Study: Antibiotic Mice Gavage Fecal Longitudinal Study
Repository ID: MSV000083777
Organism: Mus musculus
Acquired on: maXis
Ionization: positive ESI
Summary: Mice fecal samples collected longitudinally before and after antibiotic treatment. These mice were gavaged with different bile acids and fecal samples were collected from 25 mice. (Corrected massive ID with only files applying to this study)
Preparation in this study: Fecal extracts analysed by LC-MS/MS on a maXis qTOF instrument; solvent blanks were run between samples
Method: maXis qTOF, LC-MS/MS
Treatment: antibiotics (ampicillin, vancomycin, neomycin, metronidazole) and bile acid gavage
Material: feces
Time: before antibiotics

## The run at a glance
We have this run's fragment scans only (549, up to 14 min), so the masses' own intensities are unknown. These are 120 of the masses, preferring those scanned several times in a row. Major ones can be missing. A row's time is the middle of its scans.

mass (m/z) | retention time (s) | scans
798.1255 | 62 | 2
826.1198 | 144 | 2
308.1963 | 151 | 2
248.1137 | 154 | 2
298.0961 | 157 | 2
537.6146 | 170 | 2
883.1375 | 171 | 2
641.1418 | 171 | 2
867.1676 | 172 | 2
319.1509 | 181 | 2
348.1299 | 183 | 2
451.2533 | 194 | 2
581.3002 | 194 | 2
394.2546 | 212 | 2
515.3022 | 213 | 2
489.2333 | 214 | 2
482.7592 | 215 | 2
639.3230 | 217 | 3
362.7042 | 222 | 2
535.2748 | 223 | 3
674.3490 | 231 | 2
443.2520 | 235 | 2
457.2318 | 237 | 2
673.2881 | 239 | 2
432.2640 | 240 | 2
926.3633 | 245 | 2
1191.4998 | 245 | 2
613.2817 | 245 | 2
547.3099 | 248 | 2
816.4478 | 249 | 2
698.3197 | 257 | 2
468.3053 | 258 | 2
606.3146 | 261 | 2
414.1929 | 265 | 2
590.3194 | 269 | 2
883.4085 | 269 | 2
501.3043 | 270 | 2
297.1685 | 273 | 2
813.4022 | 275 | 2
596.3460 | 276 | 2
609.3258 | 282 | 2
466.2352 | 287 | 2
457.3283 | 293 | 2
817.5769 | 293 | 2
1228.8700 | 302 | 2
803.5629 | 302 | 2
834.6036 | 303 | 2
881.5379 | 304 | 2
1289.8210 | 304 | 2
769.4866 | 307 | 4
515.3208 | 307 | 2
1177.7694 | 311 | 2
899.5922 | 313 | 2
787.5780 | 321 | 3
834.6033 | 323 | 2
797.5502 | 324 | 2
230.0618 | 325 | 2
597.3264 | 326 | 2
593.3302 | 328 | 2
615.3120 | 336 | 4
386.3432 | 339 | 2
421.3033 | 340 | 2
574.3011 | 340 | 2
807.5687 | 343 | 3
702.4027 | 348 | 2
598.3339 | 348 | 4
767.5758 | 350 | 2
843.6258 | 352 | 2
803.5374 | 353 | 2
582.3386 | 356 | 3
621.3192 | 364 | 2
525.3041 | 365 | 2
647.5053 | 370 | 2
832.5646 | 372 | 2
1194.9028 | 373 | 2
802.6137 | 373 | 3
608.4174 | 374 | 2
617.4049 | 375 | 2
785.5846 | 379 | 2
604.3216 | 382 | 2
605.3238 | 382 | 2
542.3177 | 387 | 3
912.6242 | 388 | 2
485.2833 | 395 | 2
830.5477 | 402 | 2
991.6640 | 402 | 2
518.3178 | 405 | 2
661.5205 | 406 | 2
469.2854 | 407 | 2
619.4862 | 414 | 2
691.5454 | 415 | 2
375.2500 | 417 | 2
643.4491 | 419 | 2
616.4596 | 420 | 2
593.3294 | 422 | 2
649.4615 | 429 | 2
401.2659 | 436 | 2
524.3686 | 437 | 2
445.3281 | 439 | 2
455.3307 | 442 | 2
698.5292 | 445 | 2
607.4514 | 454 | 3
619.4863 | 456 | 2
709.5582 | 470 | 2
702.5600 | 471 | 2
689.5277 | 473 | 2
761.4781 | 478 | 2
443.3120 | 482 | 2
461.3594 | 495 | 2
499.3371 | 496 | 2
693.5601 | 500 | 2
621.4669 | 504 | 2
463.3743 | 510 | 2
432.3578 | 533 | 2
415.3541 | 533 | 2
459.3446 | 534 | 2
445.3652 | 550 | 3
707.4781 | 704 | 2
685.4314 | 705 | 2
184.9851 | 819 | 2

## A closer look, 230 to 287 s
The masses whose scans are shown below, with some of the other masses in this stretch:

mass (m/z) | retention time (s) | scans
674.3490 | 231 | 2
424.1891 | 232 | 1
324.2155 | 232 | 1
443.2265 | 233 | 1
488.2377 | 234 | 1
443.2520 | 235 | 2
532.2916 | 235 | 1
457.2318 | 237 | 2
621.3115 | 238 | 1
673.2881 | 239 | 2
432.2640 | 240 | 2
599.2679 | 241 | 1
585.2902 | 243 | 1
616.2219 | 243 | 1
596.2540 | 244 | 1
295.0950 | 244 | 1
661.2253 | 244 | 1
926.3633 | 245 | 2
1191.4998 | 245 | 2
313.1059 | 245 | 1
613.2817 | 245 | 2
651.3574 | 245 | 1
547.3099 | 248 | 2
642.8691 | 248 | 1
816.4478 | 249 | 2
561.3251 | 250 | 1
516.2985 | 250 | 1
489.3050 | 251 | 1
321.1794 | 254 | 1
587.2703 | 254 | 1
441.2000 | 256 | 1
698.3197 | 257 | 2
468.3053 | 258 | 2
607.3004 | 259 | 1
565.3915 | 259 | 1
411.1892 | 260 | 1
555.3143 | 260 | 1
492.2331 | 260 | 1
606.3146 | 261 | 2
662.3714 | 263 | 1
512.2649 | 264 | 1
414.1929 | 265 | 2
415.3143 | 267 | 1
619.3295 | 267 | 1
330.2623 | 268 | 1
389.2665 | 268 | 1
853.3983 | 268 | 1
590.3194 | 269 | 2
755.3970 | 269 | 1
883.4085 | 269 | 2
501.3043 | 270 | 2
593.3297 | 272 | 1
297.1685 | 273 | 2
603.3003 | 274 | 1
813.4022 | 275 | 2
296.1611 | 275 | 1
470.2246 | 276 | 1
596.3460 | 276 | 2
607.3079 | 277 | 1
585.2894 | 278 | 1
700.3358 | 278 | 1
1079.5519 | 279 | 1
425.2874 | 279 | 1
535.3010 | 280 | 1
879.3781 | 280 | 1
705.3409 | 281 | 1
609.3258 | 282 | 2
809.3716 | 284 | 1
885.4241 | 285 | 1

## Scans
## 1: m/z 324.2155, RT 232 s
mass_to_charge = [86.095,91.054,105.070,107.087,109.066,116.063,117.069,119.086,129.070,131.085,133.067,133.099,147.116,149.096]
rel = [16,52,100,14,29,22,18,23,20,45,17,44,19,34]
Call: Ion formula C18H30NO4+; adduct and structure open.
Annotated peaks: 91.054 = C7H7+; 105.070 = C8H9+; 119.086 = C9H11+; 129.070 = C10H9+; 131.085 = C10H11+; 147.116 = C11H15+; 149.096 = C10H13O+

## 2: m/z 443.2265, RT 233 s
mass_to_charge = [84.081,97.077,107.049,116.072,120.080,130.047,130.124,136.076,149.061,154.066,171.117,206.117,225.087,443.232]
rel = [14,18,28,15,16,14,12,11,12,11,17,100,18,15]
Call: C23H31N4O5+; most likely C23H30N4O5 as [M+H]+. No structure assigned. This scan alone may not settle the call.
Annotated peaks: 84.081 = C5H10N+; 97.077 = C5H9N2+; 107.049 = C7H7O+; 120.080 = C8H10N+; 136.076 = C8H10NO+; 171.117 = C13H15+; 206.117 = C12H16NO2+; 225.087 = C10H13N2O4+; 443.232 = precursor

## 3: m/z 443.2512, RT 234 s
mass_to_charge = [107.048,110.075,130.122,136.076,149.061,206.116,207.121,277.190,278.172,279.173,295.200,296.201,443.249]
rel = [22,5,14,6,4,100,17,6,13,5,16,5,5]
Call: C25H35N2O5+; most likely C25H34N2O5 as [M+H]+. No structure assigned. This scan alone may not settle the call.
Chance of each structure for C25H34N2O5 [M+H]+: O=C(CCc1ccc(O)cc1)NCCCN(CCCCO)C(=O)CCc1ccc(O)cc1 (in silico) 13%; something else 87%
Annotated peaks: 107.048 = C7H7O+; 130.122 = C7H16NO+; 136.076 = C8H10NO+; 206.116 = C12H16NO2+; 277.190 = C16H25N2O2+; 295.200 = C16H27N2O3+; 443.249 = precursor

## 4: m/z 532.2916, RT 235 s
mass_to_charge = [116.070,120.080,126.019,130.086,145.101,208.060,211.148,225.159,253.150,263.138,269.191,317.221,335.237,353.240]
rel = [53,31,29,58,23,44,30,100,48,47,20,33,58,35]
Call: Tentative composition C26H46NO8S+. This scan alone may not settle the call.
Chance of each structure for C26H45NO8S [M+H]+: CC(CCC(=O)NCCS(=O)(=O)O)C1CCC2C3C(O)CC4C(O)C(O)CCC4(C)C3CC(O)C12C 12%; CC(CCC(=O)NCCS(=O)(=O)O)C1CCC2(O)C3C(O)CC4CC(O)CC(O)C4(C)C3CCC12C 8%; CCC12CCC(O)CC1C(O)C(O)C1C3CCC(C(C)CCC(=O)NCCS(=O)(=O)O)C3C(O)CC12 4%; something else 76%
Annotated peaks: 116.070 = C5H10NO2+; 120.080 = C8H10N+; 126.019 = C5H4NO3+; 130.086 = C6H12NO2+; 145.101 = C11H13+; 208.060 = C10H10NO4+; 211.148 = C16H19+; 253.150 = C14H23NOS+•; 269.191 = C16H29OS+; 335.237 = C24H31O+

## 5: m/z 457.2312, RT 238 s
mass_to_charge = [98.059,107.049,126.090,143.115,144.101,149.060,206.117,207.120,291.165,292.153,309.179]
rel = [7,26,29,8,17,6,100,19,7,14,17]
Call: Tentative composition C25H33N2O6+.
Chance of each structure for C25H32N2O6 [M+H]+: O=C(O)CCCN(CCCNC(=O)CCc1ccc(O)cc1)C(=O)CCc1ccc(O)cc1 (in silico) 12%; something else 88%
Annotated peaks: 98.059 = C5H8NO+; 107.049 = C7H7O+; 126.090 = C7H12NO+; 144.101 = C7H14NO2+; 149.060 = C9H9O2+; 206.117 = C12H16NO2+; 292.153 = C16H22NO4+; 309.179 = C16H25N2O4+

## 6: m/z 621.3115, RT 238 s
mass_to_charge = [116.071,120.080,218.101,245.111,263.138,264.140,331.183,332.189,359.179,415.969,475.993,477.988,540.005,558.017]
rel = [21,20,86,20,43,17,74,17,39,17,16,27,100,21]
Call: By mass alone: 120.080 C8H10N+, 116.071 C5H10NO2+. Commonly read as 120.080 (phenylalanine immonium), though other structures fit.

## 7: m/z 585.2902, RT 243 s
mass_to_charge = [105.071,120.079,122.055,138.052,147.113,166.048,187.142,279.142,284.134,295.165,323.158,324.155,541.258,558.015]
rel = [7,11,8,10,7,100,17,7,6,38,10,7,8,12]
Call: Tentative composition C30H41N4O8+. This ion alone may not settle the call.
Annotated peaks: 105.071 = C8H9+; 147.113 = C6H15N2O2+; 279.142 = C12H23O7+; 284.134 = C10H22NO8+; 295.165 = C15H23N2O4+; 323.158 = C16H23N2O5+; 324.155 = C15H22N3O5+

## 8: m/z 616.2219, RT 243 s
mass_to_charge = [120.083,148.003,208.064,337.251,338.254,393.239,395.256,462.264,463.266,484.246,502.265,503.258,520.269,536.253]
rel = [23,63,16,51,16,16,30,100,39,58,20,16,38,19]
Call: Tentative composition C26H43NNaO10S2+. This ion alone may not settle the call.
Annotated peaks: 208.064 = C7H14NO4S+; 395.256 = C24H36NaO3+; 502.265 = C24H40NO10+; 503.258 = C26H40NaO8+; 520.269 = C26H43NNaO6S+ (O4S lost); 536.253 = C24H42NO10S+ (C2HNaS lost)

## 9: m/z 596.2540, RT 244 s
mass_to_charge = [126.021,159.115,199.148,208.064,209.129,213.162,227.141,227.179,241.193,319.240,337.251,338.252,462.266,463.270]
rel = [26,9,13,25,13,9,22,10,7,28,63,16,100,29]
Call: [M+H]+ of C26H45NO10S2; a weak lead is 3-Sulfocholyltaurine, CC(CCC(=O)NCCS(=O)(=O)O)C1CCC2C3C(O)CC4CC(OS(=O)(=O)O)CCC4(C)C3CC(O)C12C or something close to it. Likely class: Steroids and steroid derivatives.
Chance of each structure for C26H45NO10S2 [M+H]+: 3-Sulfocholyltaurine, CC(CCC(=O)NCCS(=O)(=O)O)C1CCC2C3C(O)CC4CC(OS(=O)(=O)O)CCC4(C)C3CC(O)C12C 40%; CC(CCC(=O)NCCS(=O)(=O)O)C1CCC2C3C(OS(=O)(=O)O)CC4CC(O)CCC4(C)C3CC(O)C12C 13%; CC(CCC(=O)NCCS(=O)(=O)O)C1CCC2C3C(OS(=O)(=O)O)C(O)C4CC(O)CCC4(C)C3CCC12C 6%; something else 41%
Annotated peaks: 126.021 = C2H8NO3S+; 199.148 = C15H19+; 208.064 = C7H14NO4S+; 227.179 = C17H23+; 319.240 = C24H31+; 337.251 = C24H33O+

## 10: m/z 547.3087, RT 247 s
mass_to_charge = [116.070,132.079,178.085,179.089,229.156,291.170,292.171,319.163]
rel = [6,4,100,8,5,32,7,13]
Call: C28H43N4O7+; most likely C28H42N4O7 as [M+H]+. No structure assigned.
Annotated peaks: 116.070 = C5H10NO2+; 178.085 = C10H12NO2+; 229.156 = C11H21N2O3+; 291.170 = C16H23N2O3+

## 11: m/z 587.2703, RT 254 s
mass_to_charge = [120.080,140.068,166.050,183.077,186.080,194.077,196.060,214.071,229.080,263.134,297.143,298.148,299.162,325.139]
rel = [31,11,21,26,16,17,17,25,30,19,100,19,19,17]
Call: By mass alone: 120.080 C8H10N+. Commonly read as 120.080 (phenylalanine immonium), though other structures fit.

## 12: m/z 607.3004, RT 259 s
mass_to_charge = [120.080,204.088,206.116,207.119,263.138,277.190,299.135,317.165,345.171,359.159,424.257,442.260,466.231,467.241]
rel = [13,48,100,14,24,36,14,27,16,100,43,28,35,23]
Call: By mass alone: 120.080 C8H10N+.

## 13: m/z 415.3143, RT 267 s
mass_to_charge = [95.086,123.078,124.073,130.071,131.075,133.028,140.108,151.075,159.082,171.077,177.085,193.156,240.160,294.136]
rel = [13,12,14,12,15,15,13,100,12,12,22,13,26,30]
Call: By mass alone: 95.086 C7H11+.

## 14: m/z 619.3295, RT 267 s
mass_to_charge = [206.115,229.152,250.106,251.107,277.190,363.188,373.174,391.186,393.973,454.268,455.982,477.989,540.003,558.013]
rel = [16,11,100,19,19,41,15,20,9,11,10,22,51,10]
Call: Tentative composition C31H47N4O9+.
Annotated peaks: 277.190 = C16H25N2O2+; 363.188 = C14H27N4O7+; 373.174 = C20H25N2O5+; 391.186 = C20H27N2O6+; 454.268 = C26H36N3O4+

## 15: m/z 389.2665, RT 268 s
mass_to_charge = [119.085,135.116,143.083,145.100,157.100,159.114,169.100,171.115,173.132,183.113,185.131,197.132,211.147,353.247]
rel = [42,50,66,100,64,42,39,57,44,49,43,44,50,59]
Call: Ion formula C24H37O4+; adduct and structure open.

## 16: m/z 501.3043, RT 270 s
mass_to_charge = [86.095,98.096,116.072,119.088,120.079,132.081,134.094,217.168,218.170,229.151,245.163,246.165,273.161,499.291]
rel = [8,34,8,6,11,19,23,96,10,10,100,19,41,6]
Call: Tentative composition C27H41N4O5+. This scan alone may not settle the call.
Annotated peaks: 98.096 = C6H12N+; 132.081 = C9H10N+; 273.161 = C16H21N2O2+

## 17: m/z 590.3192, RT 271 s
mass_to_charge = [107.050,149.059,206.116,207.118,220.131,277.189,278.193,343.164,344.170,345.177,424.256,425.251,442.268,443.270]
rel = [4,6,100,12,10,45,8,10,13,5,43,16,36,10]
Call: Tentative composition C34H44N3O6+.
Chance of each structure for C34H43N3O6 [M+H]+: O=C(CCc1ccc(O)cc1)NCCCCN(CCCNC(=O)CCc1ccc(O)cc1)C(=O)CCc1ccc(O)cc1 (in silico) 14%; something else 86%
Annotated peaks: 107.050 = C7H7O+; 149.059 = C9H9O2+; 343.164 = C19H23N2O4+; 425.251 = C21H35N3O6+•; 442.268 = C25H36N3O4+

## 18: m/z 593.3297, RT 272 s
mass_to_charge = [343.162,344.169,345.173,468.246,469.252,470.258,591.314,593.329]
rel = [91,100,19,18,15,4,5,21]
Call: C33H45N4O6+; most likely C33H44N4O6 as [M+H]+. No structure assigned. Likely class: Tetrapyrroles and derivatives.
Chance of each structure for C33H44N4O6 [M+H]+: CCC1=C(C)C(=O)NC1CC1=NC(=Cc2[nH]c(CC3NC(=O)C(CC)C3C)c(C)c2CCC(=O)O)C(CCC(=O)O)=C1C (in silico) 12%; CCC=C(C)C(Cc1[nH]c(C=C2N=C(CC3NC(=O)C(C)=C3CC)C(C)=C2CCC(=O)O)c(CCC(=O)O)c1C)NC=O 4%; something else 84%
Annotated peaks: 343.162 = C14H23N4O6+; 344.169 = C14H24N4O6+•; 468.246 = C26H34N3O5+; 593.329 = precursor

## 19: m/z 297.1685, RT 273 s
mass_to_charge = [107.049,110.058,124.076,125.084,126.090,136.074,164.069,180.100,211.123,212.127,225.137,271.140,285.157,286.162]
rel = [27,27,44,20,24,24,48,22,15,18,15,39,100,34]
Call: By mass alone: 124.076 C7H10NO+, 107.049 C7H7O+.

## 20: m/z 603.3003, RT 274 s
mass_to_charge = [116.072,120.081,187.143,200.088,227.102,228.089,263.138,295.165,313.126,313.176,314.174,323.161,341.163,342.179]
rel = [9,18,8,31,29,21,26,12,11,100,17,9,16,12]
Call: C30H43N4O9+; most likely C30H42N4O9 as [M+H]+. No structure assigned.
Annotated peaks: 120.081 = C8H10N+; 187.143 = C9H19N2O2+; 200.088 = C4H14N3O6+; 227.102 = C10H15N2O4+; 228.089 = C13H12N2O2+•; 263.138 = C14H19N2O3+; 295.165 = C15H23N2O4+; 313.176 = C15H25N2O5+; 314.174 = C19H24NO3+; 323.161 = C16H23N2O5+; 341.163 = C20H23NO4+•

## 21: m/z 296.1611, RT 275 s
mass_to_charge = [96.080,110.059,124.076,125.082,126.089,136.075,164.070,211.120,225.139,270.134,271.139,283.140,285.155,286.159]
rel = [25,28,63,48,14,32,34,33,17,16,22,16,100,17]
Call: By mass alone: 124.076 C7H10NO+.

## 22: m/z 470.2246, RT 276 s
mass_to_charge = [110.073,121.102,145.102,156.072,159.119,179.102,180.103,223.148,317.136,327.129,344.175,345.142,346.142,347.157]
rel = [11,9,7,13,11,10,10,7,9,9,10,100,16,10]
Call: No confident match or formula.

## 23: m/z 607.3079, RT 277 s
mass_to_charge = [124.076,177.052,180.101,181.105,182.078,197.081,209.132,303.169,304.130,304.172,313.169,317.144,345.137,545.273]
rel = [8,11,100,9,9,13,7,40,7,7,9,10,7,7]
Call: C33H43N4O7+; most likely C33H42N4O7 as [M+H]+. No structure assigned. Likely class: Tetrapyrroles and derivatives. This scan alone may not settle the call.
Annotated peaks: 124.076 = C7H10NO+; 177.052 = C8H7N3O2+•; 180.101 = C10H14NO2+; 209.132 = C16H17+; 303.169 = C17H23N2O3+; 313.169 = C22H21N2+; 317.144 = C12H21N4O6+; 545.273 = C31H37N4O5+ (C2H6O2 lost)

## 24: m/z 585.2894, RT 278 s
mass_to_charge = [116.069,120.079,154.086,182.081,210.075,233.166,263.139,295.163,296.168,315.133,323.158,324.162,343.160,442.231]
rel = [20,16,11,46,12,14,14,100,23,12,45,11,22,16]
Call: C30H41N4O8+; most likely C30H40N4O8 as [M+H]+. No structure assigned. This scan alone may not settle the call.
Annotated peaks: 154.086 = C8H12NO2+; 182.081 = C9H12NO3+; 263.139 = C14H19N2O3+; 315.133 = C17H19N2O4+; 323.158 = C16H23N2O5+; 343.160 = C14H23N4O6+

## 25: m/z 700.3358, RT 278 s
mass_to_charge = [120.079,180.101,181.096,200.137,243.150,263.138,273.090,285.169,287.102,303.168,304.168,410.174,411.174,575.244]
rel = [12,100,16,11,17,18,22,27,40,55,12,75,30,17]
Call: Tentative composition C35H50N5O8S+.
Chance of each structure for C35H49N5O8S [M+H]+: CCC1=C(C)C(Cc2[nH]c(Cc3[nH]c(CC4NC(=O)C(C)=C4CC)c(C)c3CCC(=O)O)c(CCC(=O)NCCS(=O)(=O)O)c2C)NC1=O (in silico) 6%; COc1ccc(CC2NC(=O)C(CC(C)C)NC(=O)CCCN(C(=O)c3cccc(S(C)(=O)=O)c3)CCCNC(=O)C(C)N(C)C2=O)cc1 6%; something else 88%
Annotated peaks: 180.101 = C10H14NO2+; 243.150 = C15H19N2O+; 263.138 = C14H19N2O3+; 410.174 = C19H28N3O5S+

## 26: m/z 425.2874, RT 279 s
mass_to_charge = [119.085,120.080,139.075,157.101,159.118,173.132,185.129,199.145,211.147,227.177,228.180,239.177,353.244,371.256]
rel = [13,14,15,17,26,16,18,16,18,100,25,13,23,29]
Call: Neutral losses: 3 H2O to 371.256. By mass alone: 173.132 C13H17+, 157.101 C12H13+, 120.080 C8H10N+, 119.085 C9H11+.

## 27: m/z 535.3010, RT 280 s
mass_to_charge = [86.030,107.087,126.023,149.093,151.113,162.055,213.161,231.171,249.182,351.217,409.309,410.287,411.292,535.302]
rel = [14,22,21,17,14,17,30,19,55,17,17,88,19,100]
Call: Tentative composition C25H47N2O8S+. This scan alone may not settle the call.

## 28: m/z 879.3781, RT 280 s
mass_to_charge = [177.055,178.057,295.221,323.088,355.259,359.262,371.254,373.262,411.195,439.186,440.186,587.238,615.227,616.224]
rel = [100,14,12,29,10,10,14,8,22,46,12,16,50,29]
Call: Tentative composition C48H55N4O12+. This scan alone may not settle the call.
Annotated peaks: 177.055 = C10H9O3+; 295.221 = C13H31N2O5+; 323.088 = C14H15N2O7+; 355.259 = C19H35N2O4+; 371.254 = C19H35N2O5+; 373.262 = C26H33N2+; 439.186 = C24H27N2O6+

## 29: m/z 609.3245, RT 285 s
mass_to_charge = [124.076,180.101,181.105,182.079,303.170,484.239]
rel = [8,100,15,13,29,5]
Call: C33H45N4O7+; most likely C33H44N4O7 as [M+H]+. No structure assigned. Likely class: Tetrapyrroles and derivatives.
Annotated peaks: 124.076 = C7H10NO+; 303.170 = C17H23N2O3+

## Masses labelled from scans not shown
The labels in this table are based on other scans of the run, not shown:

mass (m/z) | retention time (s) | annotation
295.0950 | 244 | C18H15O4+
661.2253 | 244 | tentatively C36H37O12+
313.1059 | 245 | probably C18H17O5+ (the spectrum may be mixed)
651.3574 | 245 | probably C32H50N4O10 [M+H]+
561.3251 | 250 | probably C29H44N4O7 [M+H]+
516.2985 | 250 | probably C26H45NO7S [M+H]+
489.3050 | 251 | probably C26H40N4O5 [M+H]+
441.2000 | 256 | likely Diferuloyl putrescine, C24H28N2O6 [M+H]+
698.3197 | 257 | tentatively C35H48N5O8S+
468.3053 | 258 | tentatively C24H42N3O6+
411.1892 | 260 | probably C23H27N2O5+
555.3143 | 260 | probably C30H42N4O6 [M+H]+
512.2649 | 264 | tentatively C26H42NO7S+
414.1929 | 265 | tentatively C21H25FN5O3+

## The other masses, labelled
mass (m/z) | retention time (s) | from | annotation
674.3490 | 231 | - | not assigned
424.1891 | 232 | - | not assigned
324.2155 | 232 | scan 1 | C18H30NO4+
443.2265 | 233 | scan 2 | probably C23H30N4O5 [M+H]+
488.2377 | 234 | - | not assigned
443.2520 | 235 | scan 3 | probably C25H34N2O5 [M+H]+
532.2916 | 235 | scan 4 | tentatively C26H46NO8S+
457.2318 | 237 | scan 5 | tentatively C25H33N2O6+
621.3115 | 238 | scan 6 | not assigned
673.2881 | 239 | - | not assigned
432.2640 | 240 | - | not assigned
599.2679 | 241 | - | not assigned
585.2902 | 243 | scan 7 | tentatively C30H41N4O8+
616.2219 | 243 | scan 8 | tentatively C26H43NNaO10S2+
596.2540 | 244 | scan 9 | tentatively 3-Sulfocholyltaurine or an isomer, C26H45NO10S2 [M+H]+
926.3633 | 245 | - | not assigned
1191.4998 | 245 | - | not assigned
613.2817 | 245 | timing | probably [M+NH4]+ of the molecule that gives 596.2540 (tentatively 3-Sulfocholyltaurine or an isomer)
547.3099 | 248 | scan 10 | probably C28H42N4O7 [M+H]+
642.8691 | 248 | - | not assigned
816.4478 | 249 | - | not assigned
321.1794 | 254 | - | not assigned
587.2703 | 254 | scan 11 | not assigned
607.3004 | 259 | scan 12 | not assigned
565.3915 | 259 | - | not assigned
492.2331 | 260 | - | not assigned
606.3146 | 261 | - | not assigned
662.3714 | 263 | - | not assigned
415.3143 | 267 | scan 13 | not assigned
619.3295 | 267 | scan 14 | tentatively C31H47N4O9+
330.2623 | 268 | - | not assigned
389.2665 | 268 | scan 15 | probably C24H37O4+
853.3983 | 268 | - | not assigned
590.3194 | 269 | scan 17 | tentatively C34H44N3O6+
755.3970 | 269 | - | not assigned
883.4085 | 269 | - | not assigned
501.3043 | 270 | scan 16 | tentatively C27H41N4O5+
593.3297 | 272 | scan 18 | probably C33H44N4O6 [M+H]+
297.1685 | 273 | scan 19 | not assigned
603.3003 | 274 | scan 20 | probably C30H42N4O9 [M+H]+
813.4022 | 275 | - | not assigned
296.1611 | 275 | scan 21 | not assigned
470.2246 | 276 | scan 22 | not assigned
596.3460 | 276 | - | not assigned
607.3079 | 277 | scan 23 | probably C33H42N4O7 [M+H]+
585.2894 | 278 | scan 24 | probably C30H40N4O8 [M+H]+
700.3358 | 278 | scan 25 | tentatively C35H50N5O8S+
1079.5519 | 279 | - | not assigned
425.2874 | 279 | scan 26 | not assigned
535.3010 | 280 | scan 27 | tentatively C25H47N2O8S+
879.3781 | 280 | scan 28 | tentatively C48H55N4O12+
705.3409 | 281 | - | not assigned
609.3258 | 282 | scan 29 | probably C33H44N4O7 [M+H]+
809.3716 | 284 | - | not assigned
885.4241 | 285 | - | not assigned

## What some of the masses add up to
- At 244 s, 2 masses probably come from one molecule, tentatively 3-Sulfocholyltaurine or an isomer (C26H45NO10S2): 596.2540 [M+H]+ and 613.2817 [M+NH4]+.